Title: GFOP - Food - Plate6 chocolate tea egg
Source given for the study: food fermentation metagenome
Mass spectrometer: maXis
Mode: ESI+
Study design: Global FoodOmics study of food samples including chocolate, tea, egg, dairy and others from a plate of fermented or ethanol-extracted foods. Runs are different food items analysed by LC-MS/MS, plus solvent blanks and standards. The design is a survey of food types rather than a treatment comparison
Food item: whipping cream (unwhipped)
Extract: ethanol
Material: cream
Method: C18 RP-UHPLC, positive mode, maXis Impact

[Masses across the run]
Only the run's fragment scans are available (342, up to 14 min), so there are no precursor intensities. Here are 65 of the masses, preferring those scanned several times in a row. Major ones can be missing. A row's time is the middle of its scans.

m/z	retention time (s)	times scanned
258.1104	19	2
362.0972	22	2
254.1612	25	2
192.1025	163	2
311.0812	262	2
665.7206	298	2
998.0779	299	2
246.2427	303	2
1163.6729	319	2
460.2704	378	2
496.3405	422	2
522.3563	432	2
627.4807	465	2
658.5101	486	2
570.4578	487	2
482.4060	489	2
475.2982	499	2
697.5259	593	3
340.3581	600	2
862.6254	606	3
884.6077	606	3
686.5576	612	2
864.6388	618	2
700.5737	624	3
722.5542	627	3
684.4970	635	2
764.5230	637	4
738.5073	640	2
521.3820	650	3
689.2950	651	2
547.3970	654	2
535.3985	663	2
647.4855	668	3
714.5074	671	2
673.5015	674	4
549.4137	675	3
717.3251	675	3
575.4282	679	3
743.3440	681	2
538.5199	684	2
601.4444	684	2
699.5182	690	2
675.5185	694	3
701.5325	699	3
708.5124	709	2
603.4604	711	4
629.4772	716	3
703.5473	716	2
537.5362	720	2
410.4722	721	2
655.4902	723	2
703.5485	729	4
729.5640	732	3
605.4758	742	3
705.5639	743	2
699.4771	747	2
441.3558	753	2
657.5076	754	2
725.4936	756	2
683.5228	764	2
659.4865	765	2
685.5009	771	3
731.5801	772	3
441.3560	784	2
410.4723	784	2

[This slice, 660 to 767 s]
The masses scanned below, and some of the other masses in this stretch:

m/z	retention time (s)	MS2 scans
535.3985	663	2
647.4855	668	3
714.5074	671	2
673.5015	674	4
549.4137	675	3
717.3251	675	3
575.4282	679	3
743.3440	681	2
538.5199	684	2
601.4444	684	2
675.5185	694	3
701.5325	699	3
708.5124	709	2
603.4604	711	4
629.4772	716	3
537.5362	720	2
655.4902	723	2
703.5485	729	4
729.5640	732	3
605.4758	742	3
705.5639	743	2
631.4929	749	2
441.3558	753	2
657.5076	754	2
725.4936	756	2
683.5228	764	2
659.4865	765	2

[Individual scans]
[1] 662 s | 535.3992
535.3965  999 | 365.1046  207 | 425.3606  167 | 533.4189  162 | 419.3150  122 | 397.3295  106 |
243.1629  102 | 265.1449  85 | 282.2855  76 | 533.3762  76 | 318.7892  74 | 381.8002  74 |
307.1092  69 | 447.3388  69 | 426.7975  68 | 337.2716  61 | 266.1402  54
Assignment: Ion formula probably C30H56NaO6+. This scan alone may not settle the call.

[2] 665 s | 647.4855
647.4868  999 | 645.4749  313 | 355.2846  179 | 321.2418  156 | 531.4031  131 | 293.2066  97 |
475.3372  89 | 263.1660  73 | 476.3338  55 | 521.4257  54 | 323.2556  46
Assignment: Ion formula probably C37H68NaO7+. This scan alone may not settle the call.

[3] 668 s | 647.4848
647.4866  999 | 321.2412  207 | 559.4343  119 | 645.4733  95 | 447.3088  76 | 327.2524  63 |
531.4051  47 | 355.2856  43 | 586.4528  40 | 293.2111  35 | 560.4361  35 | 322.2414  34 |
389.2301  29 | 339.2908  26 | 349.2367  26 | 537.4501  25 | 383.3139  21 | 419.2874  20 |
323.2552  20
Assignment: Ion formula probably C37H68NaO7+.
Fragment ions:
  293.2111 C18H29O3+
  321.2412 C18H34NaO3+
  323.2552 C18H36NaO3+
  339.2908 C21H39O3+
  349.2367 C19H34NaO4+
  355.2856 C21H39O4+
  383.3139 C21H44NaO4+
  389.2301 C21H34NaO5+
  447.3088 C25H44NaO5+
  537.4501 C31H62NaO5+ (loss of C6H6O2)
  559.4343 C33H60NaO5+ (loss of C4H8O2)
  647.4866 C37H68NaO7+ (precursor)

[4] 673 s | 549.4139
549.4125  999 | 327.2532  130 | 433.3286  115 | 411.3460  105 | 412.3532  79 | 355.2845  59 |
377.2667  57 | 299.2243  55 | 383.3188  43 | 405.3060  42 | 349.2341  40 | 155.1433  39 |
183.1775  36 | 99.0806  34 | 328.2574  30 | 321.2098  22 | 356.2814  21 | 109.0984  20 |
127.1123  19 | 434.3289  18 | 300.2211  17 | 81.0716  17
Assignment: Ion formula probably C31H58NaO6+.
Fragment ions:
  99.0806 C6H11O+
  127.1123 C8H15O+
  155.1433 C10H19O+
  327.2532 C19H35O4+
  355.2845 C21H39O4+ (loss of C10H19NaO2)
  377.2667 C21H38NaO4+ (loss of C10H20O2)
  411.3460 C23H48NaO4+ (loss of C8H10O2)
  433.3286 C25H46NaO4+ (loss of C6H12O2)
  549.4125 C31H58NaO6+ (precursor)

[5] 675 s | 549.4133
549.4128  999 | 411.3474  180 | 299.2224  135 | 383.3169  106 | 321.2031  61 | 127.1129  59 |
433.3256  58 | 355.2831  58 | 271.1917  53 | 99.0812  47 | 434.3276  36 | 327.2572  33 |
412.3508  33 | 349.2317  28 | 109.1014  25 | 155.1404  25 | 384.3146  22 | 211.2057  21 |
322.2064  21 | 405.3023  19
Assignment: Ion formula probably C31H58NaO6+.
Fragment ions:
  99.0812 C6H11O+
  109.1014 C8H13+
  127.1129 C8H15O+
  211.2057 C14H27O+
  271.1917 C15H27O4+
  299.2224 C17H31O4+
  321.2031 C17H30NaO4+
  355.2831 C19H40NaO4+ (loss of C12H18O2)
  383.3169 C23H43O4+ (loss of C8H15NaO2)
  411.3474 C25H47O4+ (loss of C6H11NaO2)
  549.4128 C31H58NaO6+ (precursor)

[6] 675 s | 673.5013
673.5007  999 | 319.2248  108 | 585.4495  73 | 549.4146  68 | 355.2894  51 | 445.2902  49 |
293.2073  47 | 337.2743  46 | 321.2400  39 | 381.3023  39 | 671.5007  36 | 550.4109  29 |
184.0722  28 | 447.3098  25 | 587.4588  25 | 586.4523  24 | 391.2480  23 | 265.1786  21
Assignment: Ion formula probably C39H70NaO7+.
Fragment ions:
  265.1786 C14H26NaO3+
  319.2248 C18H32NaO3+
  321.2400 C18H34NaO3+
  337.2743 C21H37O3+
  391.2480 C23H35O5+
  585.4495 C35H62NaO5+ (loss of C4H8O2)
  673.5007 C39H70NaO7+ (precursor)

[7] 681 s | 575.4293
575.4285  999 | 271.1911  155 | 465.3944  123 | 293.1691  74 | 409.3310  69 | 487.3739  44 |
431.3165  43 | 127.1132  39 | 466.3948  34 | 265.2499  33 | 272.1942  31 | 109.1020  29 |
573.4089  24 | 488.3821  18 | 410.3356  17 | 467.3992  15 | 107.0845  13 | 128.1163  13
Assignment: Ion formula probably C33H60NaO6+.
Fragment ions:
  109.1020 C8H13+
  265.2499 C16H34NaO+
  271.1911 C15H27O4+
  465.3944 C29H53O4+ (loss of C4H7NaO2)
  575.4285 C33H60NaO6+ (precursor)

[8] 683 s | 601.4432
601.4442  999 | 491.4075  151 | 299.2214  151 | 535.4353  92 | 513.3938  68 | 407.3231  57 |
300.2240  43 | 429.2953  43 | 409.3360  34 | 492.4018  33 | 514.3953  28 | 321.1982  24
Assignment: Ion formula probably C35H62NaO6+.
Fragment ions:
  299.2214 C17H31O4+
  491.4075 C29H56NaO4+ (loss of C6H6O2)
  601.4442 C35H62NaO6+ (precursor)

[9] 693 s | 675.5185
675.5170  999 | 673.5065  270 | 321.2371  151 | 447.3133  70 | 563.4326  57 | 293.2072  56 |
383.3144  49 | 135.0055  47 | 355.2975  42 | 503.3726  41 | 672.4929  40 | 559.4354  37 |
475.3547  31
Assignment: Ion formula probably C39H72NaO7+. This scan alone may not settle the call.

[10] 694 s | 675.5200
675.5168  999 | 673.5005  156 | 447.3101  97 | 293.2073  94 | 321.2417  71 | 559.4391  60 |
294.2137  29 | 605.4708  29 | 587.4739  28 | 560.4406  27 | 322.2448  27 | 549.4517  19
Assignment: Ion formula probably C39H72NaO7+. This scan alone may not settle the call.

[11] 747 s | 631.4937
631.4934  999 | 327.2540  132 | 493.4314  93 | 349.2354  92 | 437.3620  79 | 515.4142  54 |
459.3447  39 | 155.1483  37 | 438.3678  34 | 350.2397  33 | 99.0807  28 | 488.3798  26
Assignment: Ion formula probably C37H68NaO6+.
Fragment ions:
  99.0807 C6H11O+
  327.2540 C19H35O4+
  349.2354 C19H34NaO4+
  459.3447 C27H48NaO4+ (loss of C10H20O2)
  631.4934 C37H68NaO6+ (precursor)

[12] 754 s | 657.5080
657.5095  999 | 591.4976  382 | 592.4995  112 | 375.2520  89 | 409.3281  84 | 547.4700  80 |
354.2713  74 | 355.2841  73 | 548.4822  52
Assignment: Ion formula probably C39H70NaO6+.
Fragment ions:
  355.2841 C21H39O4+
  375.2520 C21H36NaO4+
  547.4700 C33H64NaO4+ (loss of C6H6O2)
  548.4822 C35H64O4+•
  657.5095 C39H70NaO6+ (precursor)

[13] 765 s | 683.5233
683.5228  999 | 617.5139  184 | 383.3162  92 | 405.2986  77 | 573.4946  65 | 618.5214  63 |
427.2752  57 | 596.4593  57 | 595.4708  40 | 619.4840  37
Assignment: Ion formula probably C41H72NaO6+.
Fragment ions:
  383.3162 C23H43O4+
  405.2986 C23H42NaO4+
  595.4708 C37H64NaO4+ (loss of C4H8O2)
  683.5228 C41H72NaO6+ (precursor)

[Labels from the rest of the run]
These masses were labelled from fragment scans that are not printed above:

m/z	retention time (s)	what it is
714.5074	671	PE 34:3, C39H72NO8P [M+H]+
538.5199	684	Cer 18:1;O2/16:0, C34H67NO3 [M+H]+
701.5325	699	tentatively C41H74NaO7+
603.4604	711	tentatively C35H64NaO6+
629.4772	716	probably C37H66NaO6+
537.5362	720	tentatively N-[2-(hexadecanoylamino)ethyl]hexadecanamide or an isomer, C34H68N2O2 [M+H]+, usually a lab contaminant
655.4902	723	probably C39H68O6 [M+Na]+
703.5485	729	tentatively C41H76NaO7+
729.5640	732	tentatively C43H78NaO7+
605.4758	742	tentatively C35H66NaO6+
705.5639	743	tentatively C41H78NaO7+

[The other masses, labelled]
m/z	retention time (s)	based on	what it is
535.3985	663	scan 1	tentatively C30H56NaO6+
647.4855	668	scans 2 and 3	tentatively C37H68NaO7+
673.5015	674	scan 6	tentatively C39H70NaO7+
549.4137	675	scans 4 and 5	tentatively C31H58NaO6+
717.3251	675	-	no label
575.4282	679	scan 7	tentatively C33H60NaO6+
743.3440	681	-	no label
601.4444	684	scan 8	tentatively C35H62NaO6+
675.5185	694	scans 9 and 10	tentatively C39H72NaO7+
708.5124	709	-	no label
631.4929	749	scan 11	tentatively C37H68NaO6+
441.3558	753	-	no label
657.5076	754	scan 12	tentatively C39H70NaO6+
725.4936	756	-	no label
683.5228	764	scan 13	tentatively C41H72NaO6+
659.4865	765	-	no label